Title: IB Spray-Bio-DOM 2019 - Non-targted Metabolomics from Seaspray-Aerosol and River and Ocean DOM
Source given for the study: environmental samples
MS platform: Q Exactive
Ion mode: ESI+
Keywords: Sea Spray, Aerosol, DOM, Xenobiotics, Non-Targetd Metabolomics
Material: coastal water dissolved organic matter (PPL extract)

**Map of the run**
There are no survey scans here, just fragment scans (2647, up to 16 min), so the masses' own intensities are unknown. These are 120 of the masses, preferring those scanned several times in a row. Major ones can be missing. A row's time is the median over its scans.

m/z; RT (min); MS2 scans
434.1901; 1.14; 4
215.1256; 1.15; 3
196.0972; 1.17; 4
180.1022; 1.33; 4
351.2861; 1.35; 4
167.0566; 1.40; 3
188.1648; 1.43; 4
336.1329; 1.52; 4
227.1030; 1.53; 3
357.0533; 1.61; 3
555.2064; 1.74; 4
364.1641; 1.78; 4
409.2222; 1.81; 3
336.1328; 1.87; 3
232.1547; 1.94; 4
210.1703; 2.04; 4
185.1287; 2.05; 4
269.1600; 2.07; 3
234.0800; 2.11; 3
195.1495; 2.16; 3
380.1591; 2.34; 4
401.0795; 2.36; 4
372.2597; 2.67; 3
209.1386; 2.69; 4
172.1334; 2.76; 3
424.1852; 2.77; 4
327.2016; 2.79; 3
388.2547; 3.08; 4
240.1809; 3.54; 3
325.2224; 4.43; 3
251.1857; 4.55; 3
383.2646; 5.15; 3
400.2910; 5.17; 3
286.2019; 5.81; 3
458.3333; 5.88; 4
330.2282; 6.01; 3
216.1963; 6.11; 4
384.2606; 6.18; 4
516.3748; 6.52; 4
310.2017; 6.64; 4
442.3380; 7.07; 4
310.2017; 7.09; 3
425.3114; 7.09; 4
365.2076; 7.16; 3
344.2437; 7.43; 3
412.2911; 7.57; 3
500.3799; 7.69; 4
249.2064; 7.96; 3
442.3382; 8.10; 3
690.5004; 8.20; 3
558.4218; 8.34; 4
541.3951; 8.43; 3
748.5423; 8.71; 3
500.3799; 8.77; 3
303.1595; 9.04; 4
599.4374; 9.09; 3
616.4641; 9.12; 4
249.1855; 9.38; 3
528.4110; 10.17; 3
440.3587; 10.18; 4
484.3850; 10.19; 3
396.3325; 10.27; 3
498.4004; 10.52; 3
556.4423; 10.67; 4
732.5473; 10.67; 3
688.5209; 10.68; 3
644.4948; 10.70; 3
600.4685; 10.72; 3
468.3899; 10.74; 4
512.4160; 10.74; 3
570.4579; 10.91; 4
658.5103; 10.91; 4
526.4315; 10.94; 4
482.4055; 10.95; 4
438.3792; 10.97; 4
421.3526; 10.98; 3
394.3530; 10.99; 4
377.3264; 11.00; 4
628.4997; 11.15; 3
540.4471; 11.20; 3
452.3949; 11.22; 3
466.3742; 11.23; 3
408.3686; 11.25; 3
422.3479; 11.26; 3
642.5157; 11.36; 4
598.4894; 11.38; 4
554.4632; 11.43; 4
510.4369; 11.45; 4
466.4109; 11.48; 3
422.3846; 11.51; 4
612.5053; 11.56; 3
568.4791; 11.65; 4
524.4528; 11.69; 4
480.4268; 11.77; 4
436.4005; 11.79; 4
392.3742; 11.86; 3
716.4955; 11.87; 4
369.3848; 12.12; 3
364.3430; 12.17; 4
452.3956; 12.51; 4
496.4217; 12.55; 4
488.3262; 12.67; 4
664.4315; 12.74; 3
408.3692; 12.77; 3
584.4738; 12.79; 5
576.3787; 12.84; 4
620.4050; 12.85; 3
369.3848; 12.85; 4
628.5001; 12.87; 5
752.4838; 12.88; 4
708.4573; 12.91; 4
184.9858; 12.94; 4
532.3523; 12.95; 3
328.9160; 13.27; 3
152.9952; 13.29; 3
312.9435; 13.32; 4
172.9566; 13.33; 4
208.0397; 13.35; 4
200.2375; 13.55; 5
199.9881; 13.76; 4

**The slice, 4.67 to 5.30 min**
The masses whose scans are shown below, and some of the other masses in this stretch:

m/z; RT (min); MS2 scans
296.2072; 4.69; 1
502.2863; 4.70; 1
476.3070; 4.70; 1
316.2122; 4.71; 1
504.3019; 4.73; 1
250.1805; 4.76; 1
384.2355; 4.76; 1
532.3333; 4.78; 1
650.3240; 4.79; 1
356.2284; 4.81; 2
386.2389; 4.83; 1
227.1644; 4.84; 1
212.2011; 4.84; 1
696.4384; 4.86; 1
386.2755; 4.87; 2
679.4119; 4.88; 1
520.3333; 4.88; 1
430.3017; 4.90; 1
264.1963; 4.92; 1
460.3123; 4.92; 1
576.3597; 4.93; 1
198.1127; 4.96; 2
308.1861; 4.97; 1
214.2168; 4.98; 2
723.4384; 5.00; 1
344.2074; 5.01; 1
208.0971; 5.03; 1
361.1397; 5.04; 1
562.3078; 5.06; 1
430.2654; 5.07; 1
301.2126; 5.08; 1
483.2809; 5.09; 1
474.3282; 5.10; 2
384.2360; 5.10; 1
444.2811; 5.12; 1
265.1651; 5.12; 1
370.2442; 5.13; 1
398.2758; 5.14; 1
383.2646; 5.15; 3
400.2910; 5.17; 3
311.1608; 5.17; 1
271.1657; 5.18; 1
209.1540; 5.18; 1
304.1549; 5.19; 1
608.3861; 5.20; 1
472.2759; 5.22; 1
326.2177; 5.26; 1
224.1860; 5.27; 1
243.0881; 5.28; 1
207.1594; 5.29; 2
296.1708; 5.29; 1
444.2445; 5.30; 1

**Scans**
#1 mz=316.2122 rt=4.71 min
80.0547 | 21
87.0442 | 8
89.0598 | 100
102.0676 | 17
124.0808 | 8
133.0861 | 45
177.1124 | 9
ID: Ion formula probably C16H30NO5+.
Fragment ions:
  m/z 177.1124 C8H17O4+
  m/z 89.0598 C4H9O2+
  m/z 87.0442 C4H7O2+

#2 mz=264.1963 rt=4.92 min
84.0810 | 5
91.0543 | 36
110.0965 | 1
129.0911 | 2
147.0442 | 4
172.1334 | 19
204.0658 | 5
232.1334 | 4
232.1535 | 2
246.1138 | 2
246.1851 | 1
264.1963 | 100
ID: The ion is C16H26NO2+.
Fragment ions:
  m/z 264.1963 precursor
  m/z 172.1334 C9H18NO2+ loss of C7H8
  m/z 129.0911 C7H13O2+
  m/z 91.0543 C7H7+
  m/z 84.0810 C5H10N+

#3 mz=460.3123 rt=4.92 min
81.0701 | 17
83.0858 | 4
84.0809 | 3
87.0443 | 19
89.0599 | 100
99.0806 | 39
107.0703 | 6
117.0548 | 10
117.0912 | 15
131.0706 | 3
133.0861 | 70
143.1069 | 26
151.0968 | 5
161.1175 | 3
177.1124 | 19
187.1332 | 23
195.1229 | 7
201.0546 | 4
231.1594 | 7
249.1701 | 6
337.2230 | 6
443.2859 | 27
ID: Likely formula C20H42O10 ([M+NH4]+, ion C20H46NO10+). Class: Organooxygen compounds.
Fragment ions:
  m/z 443.2859 C20H43O10+ loss of NH3
  m/z 249.1701 C12H25O5+
  m/z 231.1594 C12H23O4+
  m/z 195.1229 C8H19O5+
  m/z 187.1332 C10H19O3+
  m/z 177.1124 C8H17O4+
  m/z 151.0968 C6H15O4+
  m/z 143.1069 C8H15O2+
  m/z 117.0912 C6H13O2+
  m/z 117.0548 C5H9O3+
  m/z 107.0703 C4H11O3+
  m/z 99.0806 C6H11O+
  m/z 89.0599 C4H9O2+
  m/z 87.0443 C4H7O2+
  m/z 83.0858 C6H11+
  m/z 81.0701 C6H9+

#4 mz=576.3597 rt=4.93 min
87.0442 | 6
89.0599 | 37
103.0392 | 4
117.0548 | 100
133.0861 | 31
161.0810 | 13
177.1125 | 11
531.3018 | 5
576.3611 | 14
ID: Likely formula C25H50O13 ([M+NH4]+, ion C25H54NO13+). Class: Carboxylic acids and derivatives.
Fragment ions:
  m/z 576.3611 precursor
  m/z 531.3018 C23H47O13+ loss of C2H7N
  m/z 177.1125 C8H17O4+
  m/z 161.0810 C7H13O4+
  m/z 117.0548 C5H9O3+
  m/z 103.0392 C4H7O3+
  m/z 89.0599 C4H9O2+
  m/z 87.0442 C4H7O2+
Candidates for C25H50O13 [M+NH4]+, with the chance of each:
  0.29 CCOCCOCCOCCOCCOCCOCCOCCOCCOCCOCCOCC(=O)OC
  0.06 CCOC(=O)CCOCCOCCOCCOCCOCCOCCOCCOCCOCCOCCO
  0.65 something else

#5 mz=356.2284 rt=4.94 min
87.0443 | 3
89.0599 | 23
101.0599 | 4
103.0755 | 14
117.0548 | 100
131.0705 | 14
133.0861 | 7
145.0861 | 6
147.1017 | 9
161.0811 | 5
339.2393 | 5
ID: Likely formula C15H30O8 ([M+NH4]+, ion C15H34NO8+).
Fragment ions:
  m/z 161.0811 C7H13O4+
  m/z 147.1017 C7H15O3+
  m/z 145.0861 C7H13O3+
  m/z 131.0705 C6H11O3+
  m/z 117.0548 C5H9O3+
  m/z 103.0755 C5H11O2+
  m/z 89.0599 C4H9O2+
Candidates for C15H30O8 [M+NH4]+, with the chance of each:
  0.18 CCOCCOCCOCCOCCOCCOCC(=O)OC
  0.09 COCCOCCOCCOCCOCCOCCC(=O)OC
  0.03 CCOC(=O)COCCOCCOCCOCCOCCOC
  0.70 something else

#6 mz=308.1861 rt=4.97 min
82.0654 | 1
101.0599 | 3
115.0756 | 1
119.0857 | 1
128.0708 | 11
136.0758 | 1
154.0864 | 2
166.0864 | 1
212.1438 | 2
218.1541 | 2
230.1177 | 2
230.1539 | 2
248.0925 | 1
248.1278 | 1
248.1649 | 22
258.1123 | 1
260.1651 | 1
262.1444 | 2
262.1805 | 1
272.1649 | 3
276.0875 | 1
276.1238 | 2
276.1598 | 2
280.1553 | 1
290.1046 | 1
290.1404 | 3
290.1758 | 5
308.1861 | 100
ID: Likely formula C17H25NO4 ([M+H]+, ion C17H26NO4+).
Fragment ions:
  m/z 308.1861 precursor
  m/z 290.1758 C17H24NO3+ loss of H2O
  m/z 280.1553 C15H22NO4+ loss of C2H4
  m/z 276.1598 C16H22NO3+ loss of CH4O
  m/z 272.1649 C17H22NO2+ loss of 2 H2O
  m/z 262.1805 C16H24NO2+ loss of CH2O2
  m/z 262.1444 C15H20NO3+ loss of C2H6O
  m/z 260.1651 C16H22NO2+ loss of CH4O2
  m/z 248.1649 C15H22NO2+ loss of C2H4O2
  m/z 248.1278 C14H18NO3+ loss of C3H8O
  m/z 230.1539 C15H20NO+ loss of C2H6O3
  m/z 230.1177 C14H16NO2+
  m/z 218.1541 C14H20NO+ loss of C3H6O3
  m/z 212.1438 C15H18N+
  m/z 166.0864 C9H12NO2+
  m/z 154.0864 C8H12NO2+
  m/z 136.0758 C8H10NO+
  m/z 128.0708 C6H10NO2+
  m/z 119.0857 C9H11+
  m/z 115.0756 C6H11O2+
  m/z 101.0599 C5H9O2+
  m/z 82.0654 C5H8N+

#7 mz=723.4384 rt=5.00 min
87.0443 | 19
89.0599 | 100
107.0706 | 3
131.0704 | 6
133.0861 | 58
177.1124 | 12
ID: [M+H]+ of C32H66O17: HO-PEG16-OH, OCCOCCOCCOCCOCCOCCOCCOCCOCCOCCOCCOCCOCCOCCOCCOCCO. Class: Organooxygen compounds.
Fragment ions:
  m/z 177.1124 C8H17O4+ from *CCOCCOCCOCCO
  m/z 131.0704 C6H11O3+
  m/z 89.0599 C4H9O2+ from *CCOCCO
  m/z 87.0443 C4H7O2+
Candidates for C32H66O17 [M+H]+, with the chance of each:
  0.95 HO-PEG16-OH, OCCOCCOCCOCCOCCOCCOCCOCCOCCOCCOCCOCCOCCOCCOCCOCCO
  0.05 something else

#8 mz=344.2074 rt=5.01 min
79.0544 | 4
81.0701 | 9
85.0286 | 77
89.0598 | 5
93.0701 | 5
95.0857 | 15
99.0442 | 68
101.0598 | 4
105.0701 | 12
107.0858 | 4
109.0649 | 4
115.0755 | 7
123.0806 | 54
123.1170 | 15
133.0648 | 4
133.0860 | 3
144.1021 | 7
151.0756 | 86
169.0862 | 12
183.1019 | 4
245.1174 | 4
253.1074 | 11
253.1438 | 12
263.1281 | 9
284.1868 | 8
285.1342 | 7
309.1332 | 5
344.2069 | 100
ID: Lipid: CAR 10:2;O2 (C17H29NO6, [M+H]+).
Fragment ions:
  m/z 344.2069 precursor
  m/z 285.1342 C14H21O6+ loss of C3H9N
  m/z 284.1868 C15H26NO4+ loss of C2H4O2
  m/z 263.1281 C15H19O4+
  m/z 253.1438 C14H21O4+ loss of C3H9NO2
  m/z 245.1174 C15H17O3+
  m/z 183.1019 C10H15O3+
  m/z 169.0862 C9H13O3+
  m/z 151.0756 C9H11O2+
  m/z 144.1021 C7H14NO2+
  m/z 133.0648 C9H9O+
  m/z 123.1170 C9H15+
  m/z 123.0806 C8H11O+
  m/z 115.0755 C6H11O2+
  m/z 109.0649 C7H9O+
  m/z 107.0858 C8H11+
  m/z 105.0701 C8H9+
  m/z 101.0598 C5H9O2+
  m/z 99.0442 C5H7O2+
  m/z 95.0857 C7H11+
  m/z 93.0701 C7H9+
  m/z 89.0598 C4H9O2+
  m/z 85.0286 C4H5O2+
  m/z 81.0701 C6H9+
  m/z 79.0544 C6H7+

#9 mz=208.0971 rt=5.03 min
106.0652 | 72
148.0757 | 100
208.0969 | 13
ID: Likely formula C11H13NO3 ([M+H]+, ion C11H14NO3+).
Fragment ions:
  m/z 208.0969 precursor
  m/z 148.0757 C9H10NO+ loss of C2H4O2
  m/z 106.0652 C7H8N+

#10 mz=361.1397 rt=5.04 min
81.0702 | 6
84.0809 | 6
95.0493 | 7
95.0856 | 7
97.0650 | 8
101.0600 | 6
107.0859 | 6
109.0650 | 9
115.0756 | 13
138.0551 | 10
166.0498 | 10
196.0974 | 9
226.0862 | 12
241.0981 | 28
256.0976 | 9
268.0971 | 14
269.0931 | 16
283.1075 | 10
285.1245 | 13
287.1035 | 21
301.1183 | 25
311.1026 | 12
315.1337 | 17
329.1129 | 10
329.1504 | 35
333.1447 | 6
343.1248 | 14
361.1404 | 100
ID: Likely formula C18H20N2O6 ([M+H]+, ion C18H21N2O6+).
Fragment ions:
  m/z 361.1404 precursor
  m/z 333.1447 C17H21N2O5+ loss of CO
  m/z 329.1129 C17H17N2O5+ loss of CH4O
  m/z 315.1337 C17H19N2O4+ loss of CH2O2
  m/z 311.1026 C17H15N2O4+
  m/z 301.1183 C16H17N2O4+ loss of C2H4O2
  m/z 287.1035 C15H15N2O4+ loss of C3H6O2
  m/z 285.1245 C16H17N2O3+ loss of C2H4O3
  m/z 283.1075 C16H15N2O3+ loss of C2H6O3
  m/z 269.0931 C15H13N2O3+ loss of C3H8O3
  m/z 268.0971 C16H14NO3+ loss of C2H7NO3
  m/z 256.0976 C15H14NO3+
  m/z 241.0981 C14H13N2O2+
  m/z 226.0862 C14H12NO2+
  m/z 196.0974 C10H14NO3+
  m/z 166.0498 C8H8NO3+
  m/z 138.0551 C7H8NO2+
  m/z 115.0756 C6H11O2+
  m/z 109.0650 C7H9O+
  m/z 107.0859 C8H11+
  m/z 101.0600 C5H9O2+
  m/z 97.0650 C6H9O+
  m/z 95.0856 C7H11+
  m/z 95.0493 C6H7O+
  m/z 84.0809 C5H10N+
  m/z 81.0702 C6H9+

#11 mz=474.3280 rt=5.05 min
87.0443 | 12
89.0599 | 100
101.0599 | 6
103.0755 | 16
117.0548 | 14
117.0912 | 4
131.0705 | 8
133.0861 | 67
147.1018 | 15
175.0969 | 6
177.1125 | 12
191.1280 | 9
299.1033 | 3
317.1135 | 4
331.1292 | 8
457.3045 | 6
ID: Likely formula C21H44O10 ([M+NH4]+, ion C21H48NO10+). Class: Organooxygen compounds.
Fragment ions:
  m/z 191.1280 C9H19O4+
  m/z 177.1125 C8H17O4+
  m/z 175.0969 C8H15O4+
  m/z 147.1018 C7H15O3+
  m/z 131.0705 C6H11O3+
  m/z 117.0548 C5H9O3+
  m/z 103.0755 C5H11O2+
  m/z 101.0599 C5H9O2+
  m/z 89.0599 C4H9O2+
  m/z 87.0443 C4H7O2+
Candidates for C21H44O10 [M+NH4]+, with the chance of each:
  0.12 CCOCCOCCOCCOCCOCCOCCOCCOCCOCCOC
  0.88 something else

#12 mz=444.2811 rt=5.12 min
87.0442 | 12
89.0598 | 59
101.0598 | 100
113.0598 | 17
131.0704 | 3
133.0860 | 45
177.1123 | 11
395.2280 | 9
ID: Likely formula C19H38O10 ([M+NH4]+, ion C19H42NO10+).
Fragment ions:
  m/z 395.2280 C18H35O9+
  m/z 177.1123 C8H17O4+
  m/z 113.0598 C6H9O2+
  m/z 101.0598 C5H9O2+
  m/z 89.0598 C4H9O2+
  m/z 87.0442 C4H7O2+
Candidates for C19H38O10 [M+NH4]+, with the chance of each:
  0.07 COC(=O)CCCOCCOCCOCCOCCOCCOCCOCCO (in silico)
  0.06 CCOC(=O)CCOCCOCCOCCOCCOCCOCCOCCO
  0.87 something else

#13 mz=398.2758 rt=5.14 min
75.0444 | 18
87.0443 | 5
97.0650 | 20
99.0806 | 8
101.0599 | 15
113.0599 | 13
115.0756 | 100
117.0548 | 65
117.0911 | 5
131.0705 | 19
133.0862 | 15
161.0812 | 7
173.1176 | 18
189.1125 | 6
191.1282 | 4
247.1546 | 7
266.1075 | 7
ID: Likely formula C18H36O8 ([M+NH4]+, ion C18H40NO8+).
Fragment ions:
  m/z 191.1282 C9H19O4+
  m/z 189.1125 C9H17O4+
  m/z 173.1176 C9H17O3+
  m/z 161.0812 C7H13O4+
  m/z 131.0705 C6H11O3+
  m/z 117.0911 C6H13O2+
  m/z 117.0548 C5H9O3+
  m/z 115.0756 C6H11O2+
  m/z 113.0599 C6H9O2+
  m/z 101.0599 C5H9O2+
  m/z 99.0806 C6H11O+
  m/z 97.0650 C6H9O+
  m/z 87.0443 C4H7O2+
  m/z 75.0444 C3H7O2+

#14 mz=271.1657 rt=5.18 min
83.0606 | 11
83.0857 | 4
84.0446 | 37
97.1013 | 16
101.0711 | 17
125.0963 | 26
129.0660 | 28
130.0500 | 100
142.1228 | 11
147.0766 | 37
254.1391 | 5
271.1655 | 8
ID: Likely formula C13H22N2O4 ([M+H]+, ion C13H23N2O4+). Class: Carboxylic acids and derivatives.
Fragment ions:
  m/z 271.1655 precursor
  m/z 254.1391 C13H20NO4+ loss of NH3
  m/z 147.0766 C5H11N2O3+
  m/z 142.1228 C8H16NO+
  m/z 130.0500 C5H8NO3+
  m/z 129.0660 C5H9N2O2+
  m/z 125.0963 C8H13O+
  m/z 101.0711 C4H9N2O+
  m/z 97.1013 C7H13+
  m/z 84.0446 C4H6NO+
  m/z 83.0857 C6H11+
  m/z 83.0606 C4H7N2+

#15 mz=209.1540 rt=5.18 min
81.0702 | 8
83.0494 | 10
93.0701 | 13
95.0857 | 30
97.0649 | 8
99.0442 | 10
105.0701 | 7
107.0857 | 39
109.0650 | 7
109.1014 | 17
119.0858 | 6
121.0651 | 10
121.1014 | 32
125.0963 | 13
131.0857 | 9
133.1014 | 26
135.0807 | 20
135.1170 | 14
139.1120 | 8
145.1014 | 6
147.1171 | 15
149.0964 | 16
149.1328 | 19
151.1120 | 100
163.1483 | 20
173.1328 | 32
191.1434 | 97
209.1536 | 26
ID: The ion is C13H21O2+. Possibly formed in the source.
Fragment ions:
  m/z 209.1536 precursor
  m/z 191.1434 C13H19O+ loss of H2O
  m/z 173.1328 C13H17+ loss of 2 H2O
  m/z 163.1483 C12H19+ loss of CH2O2
  m/z 151.1120 C10H15O+ loss of C3H6O
  m/z 149.1328 C11H17+ loss of C2H4O2
  m/z 149.0964 C10H13O+ loss of C3H8O
  m/z 147.1171 C11H15+ loss of C2H6O2
  m/z 145.1014 C11H13+
  m/z 139.1120 C9H15O+ loss of C4H6O
  m/z 135.1170 C10H15+ loss of C3H6O2
  m/z 135.0807 C9H11O+ loss of C4H10O
  m/z 131.0857 C10H11+
  m/z 125.0963 C8H13O+ loss of C5H8O
  m/z 121.1014 C9H13+ loss of C4H8O2
  m/z 121.0651 C8H9O+ loss of C5H12O
  m/z 119.0858 C9H11+ loss of C4H10O2
  m/z 109.1014 C8H13+
  m/z 109.0650 C7H9O+
  m/z 107.0857 C8H11+
  m/z 105.0701 C8H9+
  m/z 99.0442 C5H7O2+
  m/z 97.0649 C6H9O+
  m/z 95.0857 C7H11+
  m/z 93.0701 C7H9+
  m/z 83.0494 C5H7O+
  m/z 81.0702 C6H9+

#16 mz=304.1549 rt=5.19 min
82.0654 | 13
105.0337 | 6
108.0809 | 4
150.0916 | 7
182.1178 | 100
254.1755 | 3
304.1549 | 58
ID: [M+H]+, C17H21NO4, COC(=O)C1C(OC(=O)c2ccccc2)CC2CCC1N2C, Cocaine [level 2]. Compound class: Benzene and substituted derivatives.
Fragment ions:
  m/z 304.1549 precursor
  m/z 182.1178 C10H16NO2+ from *C1CC2CCC(C1C(=O)OC)N2C
  m/z 150.0916 C9H12NO+
  m/z 108.0809 C7H10N+
  m/z 105.0337 C7H5O+ benzoyl
  m/z 82.0654 C5H8N+

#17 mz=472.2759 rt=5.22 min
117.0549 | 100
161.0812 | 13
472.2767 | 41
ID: Likely formula C20H38O11 ([M+NH4]+, ion C20H42NO11+).
Fragment ions:
  m/z 472.2767 precursor
  m/z 161.0812 C7H13O4+
  m/z 117.0549 C5H9O3+
Candidates for C20H38O11 [M+NH4]+, with the chance of each:
  0.12 CCOC(=O)CCOCCOCCOCCOCCOCCOCCOCC(=O)OC
  0.05 COC(=O)COCCOCCOCCOCCOCCOCCOCCOCC(C)=O (in silico)
  0.03 COC(=O)CCCOCCOCCOCCOCCOCCOCCOCC(=O)OC (in silico)
  0.80 something else

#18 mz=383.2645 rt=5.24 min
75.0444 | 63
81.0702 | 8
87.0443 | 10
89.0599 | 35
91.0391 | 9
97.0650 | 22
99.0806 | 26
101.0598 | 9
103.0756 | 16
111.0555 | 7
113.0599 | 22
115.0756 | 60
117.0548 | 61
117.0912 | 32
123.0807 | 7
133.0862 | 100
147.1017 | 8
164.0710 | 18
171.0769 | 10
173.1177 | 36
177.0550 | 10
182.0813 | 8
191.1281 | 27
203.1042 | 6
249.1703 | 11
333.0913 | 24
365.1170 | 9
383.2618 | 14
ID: Likely formula C18H38O8 ([M+H]+, ion C18H39O8+). Class: Organooxygen compounds.
Fragment ions:
  m/z 383.2618 precursor
  m/z 249.1703 C12H25O5+
  m/z 191.1281 C9H19O4+
  m/z 173.1177 C9H17O3+
  m/z 147.1017 C7H15O3+
  m/z 123.0807 C8H11O+
  m/z 117.0912 C6H13O2+
  m/z 117.0548 C5H9O3+
  m/z 115.0756 C6H11O2+
  m/z 113.0599 C6H9O2+
  m/z 103.0756 C5H11O2+
  m/z 101.0598 C5H9O2+
  m/z 99.0806 C6H11O+
  m/z 97.0650 C6H9O+
  m/z 91.0391 C3H7O3+
  m/z 89.0599 C4H9O2+
  m/z 87.0443 C4H7O2+
  m/z 81.0702 C6H9+
  m/z 75.0444 C3H7O2+

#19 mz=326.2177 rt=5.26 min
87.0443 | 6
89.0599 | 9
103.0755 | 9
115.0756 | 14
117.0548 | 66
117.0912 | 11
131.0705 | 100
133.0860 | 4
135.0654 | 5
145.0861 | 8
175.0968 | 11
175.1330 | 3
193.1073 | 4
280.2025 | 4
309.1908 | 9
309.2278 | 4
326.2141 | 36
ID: Likely formula C14H28O7 ([M+NH4]+, ion C14H32NO7+).
Fragment ions:
  m/z 326.2141 precursor
  m/z 309.1908 C14H29O7+ loss of NH3
  m/z 175.0968 C8H15O4+
  m/z 145.0861 C7H13O3+
  m/z 135.0654 C5H11O4+
  m/z 131.0705 C6H11O3+
  m/z 117.0912 C6H13O2+
  m/z 117.0548 C5H9O3+
  m/z 115.0756 C6H11O2+
  m/z 103.0755 C5H11O2+
  m/z 89.0599 C4H9O2+
  m/z 87.0443 C4H7O2+

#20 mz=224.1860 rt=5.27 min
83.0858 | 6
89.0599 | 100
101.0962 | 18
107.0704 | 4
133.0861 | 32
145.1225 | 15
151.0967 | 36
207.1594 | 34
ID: [M+NH4]+ of C10H22O4: Triethylene glycol monobutyl ether, CCCCOCCOCCOCCO. Class: Organooxygen compounds.
Fragment ions:
  m/z 207.1594 C10H23O4+ loss of NH3
  m/z 151.0967 C6H15O4+ from *OCCOCCOCCO
  m/z 145.1225 C8H17O2+ from *CCOCCOCCCC
  m/z 101.0962 C6H13O+ from *CCOCCCC
  m/z 89.0599 C4H9O2+ from *CCOCCO
  m/z 83.0858 C6H11+
Candidates for C10H22O4 [M+NH4]+, with the chance of each:
  0.96 Triethylene glycol monobutyl ether, CCCCOCCOCCOCCO
  0.04 something else

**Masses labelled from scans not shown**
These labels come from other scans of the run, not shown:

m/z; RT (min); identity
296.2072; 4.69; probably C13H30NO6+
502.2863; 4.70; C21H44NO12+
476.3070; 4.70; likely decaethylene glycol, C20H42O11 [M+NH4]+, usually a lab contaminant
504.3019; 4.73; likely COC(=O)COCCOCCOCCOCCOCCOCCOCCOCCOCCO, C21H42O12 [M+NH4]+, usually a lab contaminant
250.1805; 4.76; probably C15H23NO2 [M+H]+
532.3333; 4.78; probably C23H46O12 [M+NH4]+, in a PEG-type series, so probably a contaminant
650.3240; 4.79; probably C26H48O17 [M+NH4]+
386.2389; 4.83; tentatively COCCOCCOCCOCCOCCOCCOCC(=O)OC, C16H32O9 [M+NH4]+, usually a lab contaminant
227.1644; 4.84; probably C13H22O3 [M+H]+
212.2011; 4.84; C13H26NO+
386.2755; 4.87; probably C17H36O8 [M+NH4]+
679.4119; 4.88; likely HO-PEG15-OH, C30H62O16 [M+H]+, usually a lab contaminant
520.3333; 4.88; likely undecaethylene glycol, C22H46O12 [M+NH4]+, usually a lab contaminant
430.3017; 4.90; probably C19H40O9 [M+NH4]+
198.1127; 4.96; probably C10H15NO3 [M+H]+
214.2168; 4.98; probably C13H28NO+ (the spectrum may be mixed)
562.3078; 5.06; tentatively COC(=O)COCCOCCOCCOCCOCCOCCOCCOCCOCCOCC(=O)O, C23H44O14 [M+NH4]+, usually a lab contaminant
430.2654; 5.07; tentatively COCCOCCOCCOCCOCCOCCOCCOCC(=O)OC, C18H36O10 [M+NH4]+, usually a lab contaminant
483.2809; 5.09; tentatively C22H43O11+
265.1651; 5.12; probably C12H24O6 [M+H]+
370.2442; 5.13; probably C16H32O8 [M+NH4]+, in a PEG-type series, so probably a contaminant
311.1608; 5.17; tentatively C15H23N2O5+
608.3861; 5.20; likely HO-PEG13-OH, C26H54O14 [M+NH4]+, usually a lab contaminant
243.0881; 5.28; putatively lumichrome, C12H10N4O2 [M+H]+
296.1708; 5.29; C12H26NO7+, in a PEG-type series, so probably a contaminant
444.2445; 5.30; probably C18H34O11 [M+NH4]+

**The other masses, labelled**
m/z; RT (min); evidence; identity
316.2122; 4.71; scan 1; tentatively C16H30NO5+
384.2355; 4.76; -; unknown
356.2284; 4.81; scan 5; probably C15H30O8 [M+NH4]+
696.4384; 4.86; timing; probably [M+NH4]+ of the molecule that gives 679.4119 (likely HO-PEG15-OH), usually a lab contaminant
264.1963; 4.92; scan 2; C16H26NO2+
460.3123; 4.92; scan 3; probably C20H42O10 [M+NH4]+, in a PEG-type series, so probably a contaminant
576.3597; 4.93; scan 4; probably C25H50O13 [M+NH4]+, in a PEG-type series, so probably a contaminant
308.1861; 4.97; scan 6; probably C17H25NO4 [M+H]+
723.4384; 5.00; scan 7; HO-PEG16-OH, C32H66O17 [M+H]+, usually a lab contaminant
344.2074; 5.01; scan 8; CAR 10:2;O2, C17H29NO6 [M+H]+
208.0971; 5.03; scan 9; probably C11H13NO3 [M+H]+
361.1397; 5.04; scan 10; probably C18H20N2O6 [M+H]+
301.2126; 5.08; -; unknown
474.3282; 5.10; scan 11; probably C21H44O10 [M+NH4]+
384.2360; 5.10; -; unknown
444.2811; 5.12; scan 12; probably C19H38O10 [M+NH4]+
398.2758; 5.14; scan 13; probably C18H36O8 [M+NH4]+
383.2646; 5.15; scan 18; probably C18H38O8 [M+H]+
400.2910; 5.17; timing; probably [M+NH4]+ of the molecule that gives 383.2646 (C18H38O8)
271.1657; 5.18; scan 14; probably C13H22N2O4 [M+H]+
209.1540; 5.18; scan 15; C13H21O2+
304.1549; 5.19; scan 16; putatively Cocaine, C17H21NO4 [M+H]+
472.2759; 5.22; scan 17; probably C20H38O11 [M+NH4]+, in a PEG-type series, so probably a contaminant
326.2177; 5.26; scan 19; probably C14H28O7 [M+NH4]+, in a PEG-type series, so probably a contaminant
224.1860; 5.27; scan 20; Triethylene glycol monobutyl ether, C10H22O4 [M+NH4]+, usually a lab contaminant
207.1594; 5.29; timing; probably [M+H]+ of the molecule that gives 224.1860 (Triethylene glycol monobutyl ether), usually a lab contaminant

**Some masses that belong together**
- At 4.88 min, 2 masses probably come from one molecule, likely HO-PEG15-OH (C30H62O16), usually a lab contaminant: 679.4119 [M+H]+ and 696.4384 [M+NH4]+.
- At 5.15 min, 2 masses probably come from one molecule, C18H38O8: 383.2646 [M+H]+ and 400.2910 [M+NH4]+.
- At 5.27 min, 2 masses probably come from one molecule, Triethylene glycol monobutyl ether (C10H22O4), usually a lab contaminant: 224.1860 [M+NH4]+ and 207.1594 [M+H]+.